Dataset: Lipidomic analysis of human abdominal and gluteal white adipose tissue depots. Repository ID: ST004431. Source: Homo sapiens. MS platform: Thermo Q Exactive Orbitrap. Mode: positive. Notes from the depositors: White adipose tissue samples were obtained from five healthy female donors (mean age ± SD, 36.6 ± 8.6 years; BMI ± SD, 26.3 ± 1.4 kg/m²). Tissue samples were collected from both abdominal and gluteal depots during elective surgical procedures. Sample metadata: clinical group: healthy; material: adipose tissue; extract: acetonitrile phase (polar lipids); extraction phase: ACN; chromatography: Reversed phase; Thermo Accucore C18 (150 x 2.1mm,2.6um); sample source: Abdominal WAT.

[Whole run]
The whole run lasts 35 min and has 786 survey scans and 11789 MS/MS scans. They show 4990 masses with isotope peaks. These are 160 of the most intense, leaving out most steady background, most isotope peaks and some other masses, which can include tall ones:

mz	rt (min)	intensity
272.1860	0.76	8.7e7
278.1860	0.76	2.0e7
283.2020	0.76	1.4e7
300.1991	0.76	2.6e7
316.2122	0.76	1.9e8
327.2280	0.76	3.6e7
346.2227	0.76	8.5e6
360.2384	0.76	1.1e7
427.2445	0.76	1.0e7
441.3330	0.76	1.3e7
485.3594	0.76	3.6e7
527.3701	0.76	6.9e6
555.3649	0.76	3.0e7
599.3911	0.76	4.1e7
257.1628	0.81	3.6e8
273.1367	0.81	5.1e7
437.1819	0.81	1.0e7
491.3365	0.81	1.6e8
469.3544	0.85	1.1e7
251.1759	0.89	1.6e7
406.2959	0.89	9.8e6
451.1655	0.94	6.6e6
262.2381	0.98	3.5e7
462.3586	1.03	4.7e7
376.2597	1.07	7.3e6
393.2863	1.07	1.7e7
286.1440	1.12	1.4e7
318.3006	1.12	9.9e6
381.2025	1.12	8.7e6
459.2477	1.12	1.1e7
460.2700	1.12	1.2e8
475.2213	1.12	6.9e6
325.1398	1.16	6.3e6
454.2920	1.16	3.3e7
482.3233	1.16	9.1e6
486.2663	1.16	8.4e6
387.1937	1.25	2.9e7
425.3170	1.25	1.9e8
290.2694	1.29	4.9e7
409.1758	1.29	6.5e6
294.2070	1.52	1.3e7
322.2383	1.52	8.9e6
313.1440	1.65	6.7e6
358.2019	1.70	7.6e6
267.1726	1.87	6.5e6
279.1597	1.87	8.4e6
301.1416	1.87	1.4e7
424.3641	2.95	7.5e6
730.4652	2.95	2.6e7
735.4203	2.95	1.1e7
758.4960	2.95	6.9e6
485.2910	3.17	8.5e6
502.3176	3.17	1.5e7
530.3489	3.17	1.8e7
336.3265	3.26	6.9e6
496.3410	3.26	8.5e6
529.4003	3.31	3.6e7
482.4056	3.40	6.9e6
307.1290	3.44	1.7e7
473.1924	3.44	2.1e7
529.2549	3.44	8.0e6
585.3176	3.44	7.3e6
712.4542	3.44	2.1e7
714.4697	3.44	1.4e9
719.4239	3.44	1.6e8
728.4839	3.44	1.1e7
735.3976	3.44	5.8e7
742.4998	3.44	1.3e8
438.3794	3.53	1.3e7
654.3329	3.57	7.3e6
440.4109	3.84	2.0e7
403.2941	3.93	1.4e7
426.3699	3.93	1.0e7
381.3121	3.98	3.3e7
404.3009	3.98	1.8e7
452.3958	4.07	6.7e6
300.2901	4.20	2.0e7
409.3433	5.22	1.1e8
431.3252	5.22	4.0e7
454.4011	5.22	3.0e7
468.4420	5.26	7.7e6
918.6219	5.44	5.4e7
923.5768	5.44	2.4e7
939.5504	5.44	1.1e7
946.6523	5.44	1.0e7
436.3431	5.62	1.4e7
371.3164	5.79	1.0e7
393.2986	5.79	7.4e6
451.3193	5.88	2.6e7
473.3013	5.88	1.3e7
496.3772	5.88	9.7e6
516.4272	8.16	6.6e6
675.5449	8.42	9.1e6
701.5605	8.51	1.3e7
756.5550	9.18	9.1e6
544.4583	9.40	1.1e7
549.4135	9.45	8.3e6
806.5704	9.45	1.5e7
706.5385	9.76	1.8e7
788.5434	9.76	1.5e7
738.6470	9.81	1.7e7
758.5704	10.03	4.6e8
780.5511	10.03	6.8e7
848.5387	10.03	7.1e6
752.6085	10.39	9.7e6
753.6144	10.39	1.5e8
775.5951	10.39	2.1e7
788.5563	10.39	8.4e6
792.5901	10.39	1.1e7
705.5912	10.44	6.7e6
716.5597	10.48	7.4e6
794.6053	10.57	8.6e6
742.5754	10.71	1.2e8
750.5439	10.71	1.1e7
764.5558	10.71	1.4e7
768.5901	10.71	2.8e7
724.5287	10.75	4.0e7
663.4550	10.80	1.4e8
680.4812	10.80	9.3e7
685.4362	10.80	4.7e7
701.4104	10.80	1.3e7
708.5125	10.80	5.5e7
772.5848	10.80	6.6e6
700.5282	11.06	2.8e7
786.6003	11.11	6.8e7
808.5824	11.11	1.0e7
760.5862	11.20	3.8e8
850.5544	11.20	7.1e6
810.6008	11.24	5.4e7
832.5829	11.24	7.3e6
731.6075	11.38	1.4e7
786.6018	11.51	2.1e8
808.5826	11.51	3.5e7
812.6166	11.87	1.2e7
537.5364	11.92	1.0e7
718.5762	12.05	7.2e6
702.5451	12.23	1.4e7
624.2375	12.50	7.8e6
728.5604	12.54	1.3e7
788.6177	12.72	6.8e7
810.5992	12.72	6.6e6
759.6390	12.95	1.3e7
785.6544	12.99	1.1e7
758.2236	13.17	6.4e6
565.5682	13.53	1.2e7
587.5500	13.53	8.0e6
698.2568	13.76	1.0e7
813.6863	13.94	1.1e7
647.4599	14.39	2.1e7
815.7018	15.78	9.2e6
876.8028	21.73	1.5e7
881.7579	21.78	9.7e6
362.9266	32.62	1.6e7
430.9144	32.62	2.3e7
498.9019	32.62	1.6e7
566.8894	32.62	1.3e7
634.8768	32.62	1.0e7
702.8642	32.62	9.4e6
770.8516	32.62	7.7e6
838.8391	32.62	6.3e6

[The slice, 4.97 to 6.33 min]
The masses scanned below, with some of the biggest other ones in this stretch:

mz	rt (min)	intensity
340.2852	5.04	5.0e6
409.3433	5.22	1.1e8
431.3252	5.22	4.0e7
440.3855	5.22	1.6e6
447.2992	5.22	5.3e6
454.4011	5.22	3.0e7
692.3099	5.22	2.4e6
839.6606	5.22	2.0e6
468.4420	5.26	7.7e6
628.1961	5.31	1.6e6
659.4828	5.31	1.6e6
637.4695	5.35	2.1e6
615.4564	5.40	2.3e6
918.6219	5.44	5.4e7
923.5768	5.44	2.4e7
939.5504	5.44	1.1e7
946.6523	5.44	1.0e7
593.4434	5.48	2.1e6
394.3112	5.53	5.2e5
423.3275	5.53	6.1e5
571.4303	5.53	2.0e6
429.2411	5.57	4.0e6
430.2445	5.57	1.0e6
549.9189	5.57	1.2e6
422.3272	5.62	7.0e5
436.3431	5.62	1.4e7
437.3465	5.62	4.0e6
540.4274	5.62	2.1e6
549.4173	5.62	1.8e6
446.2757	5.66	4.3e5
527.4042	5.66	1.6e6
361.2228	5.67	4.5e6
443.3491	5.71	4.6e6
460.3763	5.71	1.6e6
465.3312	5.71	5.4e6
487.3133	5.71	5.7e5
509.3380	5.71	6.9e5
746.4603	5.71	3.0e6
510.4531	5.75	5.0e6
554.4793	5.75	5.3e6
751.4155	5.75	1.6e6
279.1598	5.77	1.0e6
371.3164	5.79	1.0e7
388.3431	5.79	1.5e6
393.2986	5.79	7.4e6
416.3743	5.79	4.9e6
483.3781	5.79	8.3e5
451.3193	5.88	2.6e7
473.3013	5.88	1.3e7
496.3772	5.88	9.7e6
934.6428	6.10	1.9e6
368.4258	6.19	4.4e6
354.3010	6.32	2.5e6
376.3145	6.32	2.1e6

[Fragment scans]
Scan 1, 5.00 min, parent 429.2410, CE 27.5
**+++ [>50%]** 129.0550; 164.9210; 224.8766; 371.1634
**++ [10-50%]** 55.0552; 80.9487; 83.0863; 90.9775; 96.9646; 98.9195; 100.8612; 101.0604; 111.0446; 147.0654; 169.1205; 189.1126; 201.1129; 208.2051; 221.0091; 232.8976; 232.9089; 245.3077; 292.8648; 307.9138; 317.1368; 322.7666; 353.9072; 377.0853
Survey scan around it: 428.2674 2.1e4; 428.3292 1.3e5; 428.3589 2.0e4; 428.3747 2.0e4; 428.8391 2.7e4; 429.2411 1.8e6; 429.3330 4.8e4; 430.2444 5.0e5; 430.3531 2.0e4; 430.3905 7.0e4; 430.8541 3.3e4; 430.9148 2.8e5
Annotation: Reads as magnesium adduct ion (MgC14H37N4O9+).

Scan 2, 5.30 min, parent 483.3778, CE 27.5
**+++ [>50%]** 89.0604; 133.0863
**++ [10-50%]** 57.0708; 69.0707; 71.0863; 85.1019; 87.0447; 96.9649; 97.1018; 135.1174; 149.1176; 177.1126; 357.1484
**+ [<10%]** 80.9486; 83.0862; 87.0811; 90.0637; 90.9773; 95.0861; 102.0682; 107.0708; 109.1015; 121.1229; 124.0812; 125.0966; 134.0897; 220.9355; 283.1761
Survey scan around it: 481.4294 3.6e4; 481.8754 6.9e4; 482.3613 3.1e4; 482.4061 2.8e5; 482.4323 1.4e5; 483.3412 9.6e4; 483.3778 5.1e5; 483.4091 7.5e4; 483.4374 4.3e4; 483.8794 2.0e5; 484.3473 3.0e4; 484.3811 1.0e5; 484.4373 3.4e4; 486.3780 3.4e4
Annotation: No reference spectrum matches. Candidate ion formulas, none certain: C22H51N4O7+ 0.21. Small ions: 149.1176 C7H17O3+, 135.1174 C10H15+, 133.0863 C6H13O3+, 125.0966 C8H13O+, 107.0708 C4H11O3+, 97.1018 C7H13+, 95.0861 C7H11+, 89.0604 C4H9O2+, 87.0811 C5H11O+, 87.0447 C4H7O2+, 85.1019 C6H13+, 83.0862 C6H11+, 71.0863 C5H11+, 69.0707 C5H9+. Often a marker: 133.0863 (polyethylene glycol unit), 89.0604 (polyethylene glycol unit); isomers are possible.

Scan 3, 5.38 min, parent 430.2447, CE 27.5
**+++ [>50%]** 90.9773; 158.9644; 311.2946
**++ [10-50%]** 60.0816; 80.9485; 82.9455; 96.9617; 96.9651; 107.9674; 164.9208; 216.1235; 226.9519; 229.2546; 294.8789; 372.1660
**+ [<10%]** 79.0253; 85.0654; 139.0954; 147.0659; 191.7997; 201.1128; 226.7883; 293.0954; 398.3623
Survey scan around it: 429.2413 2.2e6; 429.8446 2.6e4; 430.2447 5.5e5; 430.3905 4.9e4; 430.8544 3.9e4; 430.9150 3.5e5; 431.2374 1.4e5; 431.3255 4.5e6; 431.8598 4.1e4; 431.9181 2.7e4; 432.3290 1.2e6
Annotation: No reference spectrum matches. No formula scored well. Small ions: 147.0659 C6H11O4+, 85.0654 C5H9O+, 60.0816 C3H10N+.

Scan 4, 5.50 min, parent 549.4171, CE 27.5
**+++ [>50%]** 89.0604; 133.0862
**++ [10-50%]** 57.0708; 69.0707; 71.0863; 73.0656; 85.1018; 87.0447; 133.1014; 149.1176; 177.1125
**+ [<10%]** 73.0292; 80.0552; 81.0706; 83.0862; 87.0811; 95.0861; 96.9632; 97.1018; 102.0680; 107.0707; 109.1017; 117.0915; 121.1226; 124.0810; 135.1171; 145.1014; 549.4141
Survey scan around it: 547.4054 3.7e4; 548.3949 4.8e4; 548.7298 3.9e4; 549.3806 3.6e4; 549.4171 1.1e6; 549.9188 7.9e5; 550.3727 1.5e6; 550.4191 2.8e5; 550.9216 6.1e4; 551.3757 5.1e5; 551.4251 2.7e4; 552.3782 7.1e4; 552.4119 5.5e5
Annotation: Likely multiply charged ion. Another ion of the same compound would help confirm this.

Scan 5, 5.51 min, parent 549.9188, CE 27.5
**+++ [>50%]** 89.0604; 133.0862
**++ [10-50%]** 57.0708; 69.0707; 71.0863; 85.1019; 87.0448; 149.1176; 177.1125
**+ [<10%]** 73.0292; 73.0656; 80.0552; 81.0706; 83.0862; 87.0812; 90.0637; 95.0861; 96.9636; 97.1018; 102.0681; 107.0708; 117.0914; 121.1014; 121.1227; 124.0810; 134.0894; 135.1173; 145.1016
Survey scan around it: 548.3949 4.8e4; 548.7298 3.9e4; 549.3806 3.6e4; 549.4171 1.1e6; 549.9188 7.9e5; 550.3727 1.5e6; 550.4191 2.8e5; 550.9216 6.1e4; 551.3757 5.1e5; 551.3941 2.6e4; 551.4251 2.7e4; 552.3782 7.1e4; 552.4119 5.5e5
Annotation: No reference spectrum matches. No formula scored well. Small ions: 149.1176 C7H17O3+, 133.0862 C6H13O3+, 121.1014 C9H13+, 117.0914 C6H13O2+, 107.0708 C4H11O3+, 97.1018 C7H13+, 95.0861 C7H11+, 89.0604 C4H9O2+, 87.0812 C5H11O+, 87.0448 C4H7O2+, 85.1019 C6H13+, 83.0862 C6H11+, 73.0656 C4H9O+, 73.0292 C3H5O2+, 71.0863 C5H11+, 69.0707 C5H9+. Often a marker: 133.0862 (polyethylene glycol unit), 89.0604 (polyethylene glycol unit); isomers are possible. The spectrum may be mixed.

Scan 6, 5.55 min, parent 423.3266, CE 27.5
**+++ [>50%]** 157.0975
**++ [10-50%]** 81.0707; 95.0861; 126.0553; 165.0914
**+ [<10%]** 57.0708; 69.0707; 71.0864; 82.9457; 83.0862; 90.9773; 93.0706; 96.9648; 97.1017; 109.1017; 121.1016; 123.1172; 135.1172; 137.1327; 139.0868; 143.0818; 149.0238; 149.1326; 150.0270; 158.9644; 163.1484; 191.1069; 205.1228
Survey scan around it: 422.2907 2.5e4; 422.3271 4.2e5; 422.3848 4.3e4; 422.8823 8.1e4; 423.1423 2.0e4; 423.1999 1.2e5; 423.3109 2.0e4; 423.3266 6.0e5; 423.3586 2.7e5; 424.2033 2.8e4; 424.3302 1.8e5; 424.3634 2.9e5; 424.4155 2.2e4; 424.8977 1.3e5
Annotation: Tentative composition C29H43O2+. Some main peaks are unassigned, so the spectrum may be mixed.

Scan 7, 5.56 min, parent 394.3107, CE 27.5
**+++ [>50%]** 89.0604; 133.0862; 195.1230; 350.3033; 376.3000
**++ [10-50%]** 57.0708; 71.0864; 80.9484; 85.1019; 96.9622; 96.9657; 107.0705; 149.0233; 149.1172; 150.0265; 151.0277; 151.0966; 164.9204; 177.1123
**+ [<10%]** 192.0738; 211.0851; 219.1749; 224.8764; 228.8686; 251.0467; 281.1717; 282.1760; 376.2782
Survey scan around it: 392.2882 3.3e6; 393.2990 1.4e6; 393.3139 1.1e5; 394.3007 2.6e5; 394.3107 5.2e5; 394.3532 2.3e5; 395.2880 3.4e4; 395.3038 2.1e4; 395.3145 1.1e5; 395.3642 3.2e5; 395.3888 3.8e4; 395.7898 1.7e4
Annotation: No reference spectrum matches. No formula scored well. Mass differences fit H2O to 376.3000. Small ions: 133.0862 C6H13O3+, 107.0705 C4H11O3+, 89.0604 C4H9O2+, 85.1019 C6H13+, 71.0864 C5H11+. Often a marker: 133.0862 (polyethylene glycol unit), 89.0604 (polyethylene glycol unit); isomers are possible.

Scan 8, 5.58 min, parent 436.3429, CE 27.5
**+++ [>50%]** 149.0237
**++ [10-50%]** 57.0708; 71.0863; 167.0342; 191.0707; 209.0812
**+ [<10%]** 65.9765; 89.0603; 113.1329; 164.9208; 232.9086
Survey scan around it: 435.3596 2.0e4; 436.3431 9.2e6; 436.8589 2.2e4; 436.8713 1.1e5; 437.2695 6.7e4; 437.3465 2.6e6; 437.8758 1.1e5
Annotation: Ion C26H46NO4+, likely [M+NH4]+ of C26H42O4; structure open. Class: Benzene and substituted derivatives.
Peak assignments: 209.0812 C11H13O4+ | 191.0707 C11H11O3+ | 167.0342 C8H7O4+ | 149.0237 C8H5O3+ | 71.0863 C5H11+ | 57.0708 C4H9+
Candidates for C26H42O4 [M+NH4]+, with the chance of each: Dinonyl phthalate, CCCCCCCCCOC(=O)c1ccccc1C(=O)OCCCCCCCCC, p=0.11 | Octyl decyl phthalate, CCCCCCCCCCOC(=O)c1ccccc1C(=O)OCCCCCCCC, p=0.05 | 1-O-heptyl 2-O-undecyl benzene-1,2-dicarboxylate, CCCCCCCCCCCOC(=O)c1ccccc1C(=O)OCCCCCCC, p=0.04 | bis(2-ethylheptyl) benzene-1,2-dicarboxylate, CCCCCC(CC)COC(=O)c1ccccc1C(=O)OCC(CC)CCCCC, p=0.03 | none of these, p=0.77

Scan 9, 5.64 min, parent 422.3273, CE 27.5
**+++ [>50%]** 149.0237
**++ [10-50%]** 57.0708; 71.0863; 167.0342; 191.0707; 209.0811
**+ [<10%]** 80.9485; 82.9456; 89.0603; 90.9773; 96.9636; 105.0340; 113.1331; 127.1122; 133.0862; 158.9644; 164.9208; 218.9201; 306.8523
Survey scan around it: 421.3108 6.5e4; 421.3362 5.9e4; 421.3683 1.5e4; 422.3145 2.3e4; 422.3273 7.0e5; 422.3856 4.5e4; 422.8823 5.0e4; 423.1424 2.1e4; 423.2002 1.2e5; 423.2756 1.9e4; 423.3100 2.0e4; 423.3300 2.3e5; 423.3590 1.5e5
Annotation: Ion C25H44NO4+, likely [M+NH4]+ of C25H40O4; structure open. Class: Benzene and substituted derivatives.
Peak assignments: 209.0811 C11H13O4+ | 191.0707 C11H11O3+ | 167.0342 C8H7O4+ | 149.0237 C8H5O3+ | 71.0863 C5H11+ | 57.0708 C4H9+
Candidates for C25H40O4 [M+NH4]+, with the chance of each: 1-O-propyl 4-O-tetradecyl benzene-1,4-dicarboxylate, CCCCCCCCCCCCCCOC(=O)c1ccc(C(=O)OCCC)cc1, p=0.19 | none of these, p=0.81

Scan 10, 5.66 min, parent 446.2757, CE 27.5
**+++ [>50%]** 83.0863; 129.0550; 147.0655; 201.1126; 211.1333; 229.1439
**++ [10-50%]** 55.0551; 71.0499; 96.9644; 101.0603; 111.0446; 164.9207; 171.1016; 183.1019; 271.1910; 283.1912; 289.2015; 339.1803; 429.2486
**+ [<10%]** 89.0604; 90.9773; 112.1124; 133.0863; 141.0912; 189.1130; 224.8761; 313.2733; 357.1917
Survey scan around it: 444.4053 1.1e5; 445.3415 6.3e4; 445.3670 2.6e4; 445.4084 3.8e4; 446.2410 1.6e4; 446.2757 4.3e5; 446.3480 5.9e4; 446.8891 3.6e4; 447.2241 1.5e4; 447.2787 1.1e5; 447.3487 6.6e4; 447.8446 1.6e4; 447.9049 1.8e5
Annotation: Composition C22H40NO8+; not identified further.
Peak assignments: 357.1917 C18H29O7+ (loss of C4H11NO) | 289.2015 C15H29O5+ (loss of C7H11NO3) | 283.1912 C16H27O4+ (loss of C6H13NO4) | 271.1910 C15H27O4+ (loss of C7H13NO4) | 229.1439 C12H21O4+ | 211.1333 C12H19O3+ | 201.1126 C10H17O4+ | 189.1130 C9H17O4+ | 183.1019 C10H15O3+ | 171.1016 C9H15O3+ | 147.0655 C6H11O4+ | 141.0912 C8H13O2+ | 133.0863 C6H13O3+ | 129.0550 C6H9O3+ | 111.0446 C6H7O2+ | 101.0603 C5H9O2+ | 89.0604 C4H9O2+ | 83.0863 C6H11+ | 71.0499 C4H7O+ | 55.0551 C4H7+

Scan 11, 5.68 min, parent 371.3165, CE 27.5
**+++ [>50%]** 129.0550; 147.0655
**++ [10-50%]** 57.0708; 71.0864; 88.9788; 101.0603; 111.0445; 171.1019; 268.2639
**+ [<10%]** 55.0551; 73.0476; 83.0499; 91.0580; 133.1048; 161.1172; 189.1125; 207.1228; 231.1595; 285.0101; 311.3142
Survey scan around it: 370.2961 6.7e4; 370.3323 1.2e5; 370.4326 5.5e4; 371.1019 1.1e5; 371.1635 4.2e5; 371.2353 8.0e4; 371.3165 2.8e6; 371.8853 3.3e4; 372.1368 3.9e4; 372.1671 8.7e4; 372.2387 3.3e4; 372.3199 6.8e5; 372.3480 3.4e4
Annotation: [M+H]+ of C22H42O4. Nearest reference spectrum Di(2-ethylhexyl) adipate, CCCCC(CC)COC(=O)CCCCC(=O)OCC(CC)CCCC; the fit is partial, so an isomer is as likely. Compound class: Lipids and lipid-like molecules / Fatty Acyls.
Peak assignments: 147.0655 C6H11O4+ | 129.0550 C6H9O3+ | 111.0445 C6H7O2+ | 101.0603 C5H9O2+ | 71.0864 C5H11+ | 57.0708 C4H9+ | 55.0551 C4H7+

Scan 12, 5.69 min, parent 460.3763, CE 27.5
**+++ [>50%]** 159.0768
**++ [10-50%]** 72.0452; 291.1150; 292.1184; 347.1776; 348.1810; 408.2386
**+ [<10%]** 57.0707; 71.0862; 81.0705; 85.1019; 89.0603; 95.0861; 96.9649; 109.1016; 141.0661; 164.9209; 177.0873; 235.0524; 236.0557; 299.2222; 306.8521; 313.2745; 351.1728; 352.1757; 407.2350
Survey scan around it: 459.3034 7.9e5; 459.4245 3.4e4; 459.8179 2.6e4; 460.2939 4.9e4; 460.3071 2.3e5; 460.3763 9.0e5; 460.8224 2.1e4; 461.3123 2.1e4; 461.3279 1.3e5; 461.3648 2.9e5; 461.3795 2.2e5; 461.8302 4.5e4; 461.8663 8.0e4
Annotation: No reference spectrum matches. No formula scored well. Small ions: 159.0768 C6H11N2O3+, 72.0452 C3H6NO+, 57.0707 C4H9+.

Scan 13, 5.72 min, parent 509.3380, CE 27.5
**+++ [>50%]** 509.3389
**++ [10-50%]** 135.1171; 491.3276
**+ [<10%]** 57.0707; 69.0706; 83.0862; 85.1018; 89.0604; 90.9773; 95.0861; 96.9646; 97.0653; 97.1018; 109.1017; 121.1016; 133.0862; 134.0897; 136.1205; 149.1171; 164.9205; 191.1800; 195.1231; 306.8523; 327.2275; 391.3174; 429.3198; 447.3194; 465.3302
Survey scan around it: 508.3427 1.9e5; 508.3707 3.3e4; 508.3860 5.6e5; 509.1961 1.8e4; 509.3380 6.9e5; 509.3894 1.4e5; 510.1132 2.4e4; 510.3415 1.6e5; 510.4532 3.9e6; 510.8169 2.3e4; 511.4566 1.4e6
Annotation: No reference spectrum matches. Candidate ion formulas, none certain: C23H49N4O6S+ 0.34. Mass differences fit H2O to 491.3276. Small ions: 135.1171 C10H15+, 133.0862 C6H13O3+, 121.1016 C9H13+, 109.1017 C8H13+, 97.1018 C7H13+, 97.0653 C6H9O+, 95.0861 C7H11+, 89.0604 C4H9O2+, 85.1018 C6H13+, 83.0862 C6H11+, 69.0706 C5H9+. Often a marker: 133.0862 (polyethylene glycol unit), 89.0604 (polyethylene glycol unit); isomers are possible.

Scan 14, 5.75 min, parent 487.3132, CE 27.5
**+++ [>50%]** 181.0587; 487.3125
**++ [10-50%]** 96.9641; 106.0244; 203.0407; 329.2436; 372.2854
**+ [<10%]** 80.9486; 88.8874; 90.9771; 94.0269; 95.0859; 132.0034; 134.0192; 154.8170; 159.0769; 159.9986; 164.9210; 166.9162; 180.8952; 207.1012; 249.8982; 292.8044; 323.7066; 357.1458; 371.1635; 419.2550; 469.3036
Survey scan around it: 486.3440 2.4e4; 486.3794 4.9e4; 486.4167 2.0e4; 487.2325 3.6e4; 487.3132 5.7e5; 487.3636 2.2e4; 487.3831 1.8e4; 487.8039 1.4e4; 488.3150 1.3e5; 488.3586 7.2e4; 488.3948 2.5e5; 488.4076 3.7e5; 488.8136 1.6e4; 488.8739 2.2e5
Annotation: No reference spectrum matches. No formula scored well. Mass differences fit H2O to 469.3036. Small ions: 95.0859 C7H11+.

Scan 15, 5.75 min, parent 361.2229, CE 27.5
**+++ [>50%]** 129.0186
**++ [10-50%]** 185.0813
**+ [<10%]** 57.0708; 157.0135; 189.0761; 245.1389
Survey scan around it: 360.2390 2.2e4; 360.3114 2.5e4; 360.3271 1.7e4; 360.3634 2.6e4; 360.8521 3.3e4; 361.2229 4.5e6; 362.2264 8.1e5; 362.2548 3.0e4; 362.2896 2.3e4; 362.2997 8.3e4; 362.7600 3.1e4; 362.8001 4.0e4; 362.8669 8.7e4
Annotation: Level 2: Tributyl citrate | C18H32O7 | [M+H]+ | CCCCOC(=O)CC(O)(CC(=O)OCCCC)C(=O)OCCCC. Belongs to Organic acids and derivatives / Carboxylic acids and derivatives.
Peak assignments: 185.0813 C9H13O4+ (loss of C9H20O3) | 157.0135 C6H5O5+ | 129.0186 C5H5O4+ | 57.0708 C4H9+ (*CCCC)

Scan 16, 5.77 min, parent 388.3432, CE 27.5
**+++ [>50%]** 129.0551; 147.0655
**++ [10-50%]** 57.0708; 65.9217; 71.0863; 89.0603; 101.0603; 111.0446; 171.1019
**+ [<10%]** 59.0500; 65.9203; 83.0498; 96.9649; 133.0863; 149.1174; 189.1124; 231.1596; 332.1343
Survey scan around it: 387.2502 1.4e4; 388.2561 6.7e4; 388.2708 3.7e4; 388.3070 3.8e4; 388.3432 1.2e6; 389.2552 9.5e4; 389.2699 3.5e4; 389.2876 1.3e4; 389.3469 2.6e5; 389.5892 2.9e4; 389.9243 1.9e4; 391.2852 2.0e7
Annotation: Appears at about the same time as scan 11, and together they fit one molecule, C22H42O4, as [M+H]+ there and [M+NH4]+ here. Di(2-ethylhexyl) adipate, CCCCC(CC)COC(=O)CCCCC(=O)OCC(CC)CCCC; C22H42O4, [M+NH4]+. No standard was run. Class: Fatty Acyls.
Peak assignments: 231.1596 C12H23O4+ (loss of C10H23N) | 189.1124 C9H17O4+ (loss of C13H29N) | 171.1019 C9H15O3+ | 149.1174 C7H17O3+ | 147.0655 C6H11O4+ | 129.0551 C6H9O3+ | 111.0446 C6H7O2+ | 101.0603 C5H9O2+ | 71.0863 C5H11+ | 57.0708 C4H9+ (*CCCC)
Candidates for C22H42O4 [M+NH4]+, with the chance of each: Di(2-ethylhexyl) adipate, CCCCC(CC)COC(=O)CCCCC(=O)OCC(CC)CCCC, p=0.90 | none of these, p=0.10

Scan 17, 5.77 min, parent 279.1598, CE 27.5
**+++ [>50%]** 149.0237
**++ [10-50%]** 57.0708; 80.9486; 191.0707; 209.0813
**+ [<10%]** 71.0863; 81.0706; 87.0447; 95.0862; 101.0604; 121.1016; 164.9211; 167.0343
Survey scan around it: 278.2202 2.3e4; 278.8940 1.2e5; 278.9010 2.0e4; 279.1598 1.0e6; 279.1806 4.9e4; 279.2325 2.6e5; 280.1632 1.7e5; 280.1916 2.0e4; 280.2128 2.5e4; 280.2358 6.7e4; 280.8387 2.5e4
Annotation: Ion C16H23O4+, likely [M+H]+ of C16H22O4; structure open.
Peak assignments: 209.0813 C11H13O4+ (loss of C5H10) | 191.0707 C11H11O3+ (loss of C5H12O) | 167.0343 C8H7O4+ (loss of C8H16) | 149.0237 C8H5O3+ (loss of C8H18O) | 71.0863 C5H11+ | 57.0708 C4H9+
Candidates for C16H22O4 [M+H]+, with the chance of each: 2-O-pentan-2-yl 1-O-propyl benzene-1,2-dicarboxylate, CCCOC(=O)c1ccccc1C(=O)OC(C)CCC, p=0.06 | Dibutyl phthalate, CCCCOC(=O)c1ccccc1C(=O)OCCCC, p=0.04 | Diisobutyl phthalate, CC(C)COC(=O)c1ccccc1C(=O)OCC(C)C, p=0.03 | none of these, p=0.87

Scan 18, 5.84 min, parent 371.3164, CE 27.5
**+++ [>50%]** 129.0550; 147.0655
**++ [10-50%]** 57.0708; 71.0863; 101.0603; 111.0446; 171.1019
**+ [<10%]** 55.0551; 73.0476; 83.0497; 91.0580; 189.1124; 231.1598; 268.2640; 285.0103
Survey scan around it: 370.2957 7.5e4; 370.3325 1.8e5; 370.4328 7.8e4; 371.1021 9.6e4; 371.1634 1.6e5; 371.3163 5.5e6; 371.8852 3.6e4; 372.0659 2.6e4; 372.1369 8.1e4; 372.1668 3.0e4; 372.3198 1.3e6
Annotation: Appears at about the same time as scan 16, and together they fit one molecule, C22H42O4, as [M+NH4]+ there and [M+H]+ here. Neutral formula C22H42O4 ([M+H]+); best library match Di(2-ethylhexyl) adipate, SMILES CCCCC(CC)COC(=O)CCCCC(=O)OCC(CC)CCCC.
Peak assignments: 147.0655 C6H11O4+ | 129.0550 C6H9O3+ | 111.0446 C6H7O2+ | 101.0603 C5H9O2+ | 83.0497 C5H7O+ | 71.0863 C5H11+ | 57.0708 C4H9+ (*CCCC) | 55.0551 C4H7+

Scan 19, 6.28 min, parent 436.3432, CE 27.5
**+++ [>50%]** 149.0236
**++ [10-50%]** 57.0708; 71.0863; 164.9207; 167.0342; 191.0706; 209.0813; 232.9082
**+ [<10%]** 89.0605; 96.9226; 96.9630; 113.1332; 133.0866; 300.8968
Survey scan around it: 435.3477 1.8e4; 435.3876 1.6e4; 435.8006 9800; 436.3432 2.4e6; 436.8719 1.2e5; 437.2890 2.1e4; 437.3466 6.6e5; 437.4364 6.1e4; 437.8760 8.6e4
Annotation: [M+NH4]+ of C26H42O4; a weak lead is Diisononyl phthalate, CC(C)CCCCCCOC(=O)c1ccccc1C(=O)OCCCCCCC(C)C or something close to it. Class: Benzene and substituted derivatives.
Peak assignments: 209.0813 C11H13O4+ | 191.0706 C11H11O3+ | 167.0342 C8H7O4+ | 149.0236 C8H5O3+ | 71.0863 C5H11+ | 57.0708 C4H9+
Candidates for C26H42O4 [M+NH4]+, with the chance of each: Diisononyl phthalate, CC(C)CCCCCCOC(=O)c1ccccc1C(=O)OCCCCCCC(C)C, p=0.27 | 3-O-pentadecyl 1-O-propyl benzene-1,3-dicarboxylate, CCCCCCCCCCCCCCCOC(=O)c1cccc(C(=O)OCCC)c1, p=0.03 | Dinonyl phthalate, CCCCCCCCCOC(=O)c1ccccc1C(=O)OCCCCCCCCC, p=0.03 | Octyl decyl phthalate, CCCCCCCCCCOC(=O)c1ccccc1C(=O)OCCCCCCCC, p=0.03 | none of these, p=0.64

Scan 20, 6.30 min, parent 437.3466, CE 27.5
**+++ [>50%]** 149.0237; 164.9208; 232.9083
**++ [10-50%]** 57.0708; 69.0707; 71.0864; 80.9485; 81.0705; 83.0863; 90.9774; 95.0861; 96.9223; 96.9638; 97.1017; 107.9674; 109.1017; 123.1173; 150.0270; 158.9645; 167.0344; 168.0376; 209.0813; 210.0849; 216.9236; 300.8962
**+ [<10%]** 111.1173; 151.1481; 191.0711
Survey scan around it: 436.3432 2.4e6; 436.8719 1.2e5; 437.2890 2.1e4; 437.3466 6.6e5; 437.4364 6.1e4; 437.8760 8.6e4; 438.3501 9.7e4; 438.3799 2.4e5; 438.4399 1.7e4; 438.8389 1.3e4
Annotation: Composition C26H46NO4+; not identified further. The selected precursor is its M+1 isotope peak.

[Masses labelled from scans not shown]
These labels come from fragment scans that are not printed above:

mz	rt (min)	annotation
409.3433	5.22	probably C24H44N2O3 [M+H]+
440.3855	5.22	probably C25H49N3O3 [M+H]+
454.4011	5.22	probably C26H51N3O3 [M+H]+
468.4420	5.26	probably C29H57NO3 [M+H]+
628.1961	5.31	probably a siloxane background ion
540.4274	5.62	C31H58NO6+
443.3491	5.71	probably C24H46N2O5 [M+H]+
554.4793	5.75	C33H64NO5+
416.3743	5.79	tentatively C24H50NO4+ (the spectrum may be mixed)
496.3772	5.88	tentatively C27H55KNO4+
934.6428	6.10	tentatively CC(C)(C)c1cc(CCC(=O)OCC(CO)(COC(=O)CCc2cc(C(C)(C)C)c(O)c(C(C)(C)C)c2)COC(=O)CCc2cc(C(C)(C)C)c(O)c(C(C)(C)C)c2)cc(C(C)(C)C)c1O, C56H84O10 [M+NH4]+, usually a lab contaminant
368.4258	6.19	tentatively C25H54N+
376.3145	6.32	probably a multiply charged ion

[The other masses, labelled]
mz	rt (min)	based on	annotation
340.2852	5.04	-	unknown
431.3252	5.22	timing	probably [M+Na]+ of the molecule that gives 409.3433 (C24H44N2O3)
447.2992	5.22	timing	probably [M+K]+ of the molecule that gives 409.3433 (C24H44N2O3)
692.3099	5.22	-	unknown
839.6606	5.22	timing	probably [2M+Na]+ of the molecule that gives 409.3433 (C24H44N2O3)
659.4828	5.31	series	likely an ethoxylated polymer, in a series with steps of C2H4O
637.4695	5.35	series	likely an ethoxylated polymer, in a series with steps of C2H4O
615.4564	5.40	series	likely an ethoxylated polymer, in a series with steps of C2H4O
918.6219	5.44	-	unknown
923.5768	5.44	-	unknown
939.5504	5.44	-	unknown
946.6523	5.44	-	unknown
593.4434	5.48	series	likely an ethoxylated polymer, in a series with steps of C2H4O
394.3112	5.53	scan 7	unknown
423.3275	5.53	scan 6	tentatively C29H43O2+ (the spectrum may be mixed)
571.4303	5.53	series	likely an ethoxylated polymer, in a series with steps of C2H4O
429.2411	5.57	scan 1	probably a magnesium adduct ion
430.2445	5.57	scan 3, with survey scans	probably an isotope peak of 429.2411
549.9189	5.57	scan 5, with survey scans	probably an isotope peak of 549.4173
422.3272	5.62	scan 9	probably C25H40O4 [M+NH4]+
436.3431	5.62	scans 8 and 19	tentatively Diisononyl phthalate or an isomer, C26H42O4 [M+NH4]+, usually a lab contaminant
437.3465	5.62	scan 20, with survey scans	probably an isotope peak of 436.3431
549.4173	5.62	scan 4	probably a multiply charged ion, in a PEG-type series, so probably a contaminant
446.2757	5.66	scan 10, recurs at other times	C22H40NO8+ (perhaps background, or a peak's tail)
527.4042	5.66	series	likely an ethoxylated polymer, in a series with steps of C2H4O
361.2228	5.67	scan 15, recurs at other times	putatively Tributyl citrate, C18H32O7 [M+H]+, usually a lab contaminant (perhaps background, or a peak's tail)
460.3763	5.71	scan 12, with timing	probably [M+NH4]+ of the molecule that gives 443.3491 (C24H46N2O5)
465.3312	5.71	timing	probably [M+Na]+ of the molecule that gives 443.3491 (C24H46N2O5)
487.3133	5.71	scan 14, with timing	probably [M+2Na-H]+ of the molecule that gives 443.3491 (C24H46N2O5)
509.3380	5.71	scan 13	unknown
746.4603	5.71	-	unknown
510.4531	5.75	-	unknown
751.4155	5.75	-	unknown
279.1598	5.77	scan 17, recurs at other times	probably C16H22O4 [M+H]+ (perhaps background, or a peak's tail)
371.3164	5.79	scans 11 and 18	putatively Di(2-ethylhexyl) adipate, C22H42O4 [M+H]+, usually a lab contaminant
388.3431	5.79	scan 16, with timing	probably [M+NH4]+ of the molecule that gives 371.3164 (putatively Di(2-ethylhexyl) adipate), usually a lab contaminant
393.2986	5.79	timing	probably [M+Na]+ of the molecule that gives 371.3164 (putatively Di(2-ethylhexyl) adipate), usually a lab contaminant
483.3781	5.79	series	likely an ethoxylated polymer, in a series with steps of C2H4O
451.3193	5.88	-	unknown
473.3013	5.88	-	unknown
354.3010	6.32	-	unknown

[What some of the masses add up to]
- At 5.22 min, 4 masses probably come from one molecule, C24H44N2O3: 409.3433 [M+H]+, 431.3252 [M+Na]+, 447.2992 [M+K]+ and 839.6606 [2M+Na]+.
- At 5.71 min, 4 masses probably come from one molecule, C24H46N2O5: 443.3491 [M+H]+, 465.3312 [M+Na]+, 460.3763 [M+NH4]+ and 487.3133 [M+2Na-H]+.
- At 5.79 min, 3 masses probably come from one molecule, putatively Di(2-ethylhexyl) adipate (C22H42O4), usually a lab contaminant: 371.3164 [M+H]+, 393.2986 [M+Na]+ and 388.3431 [M+NH4]+.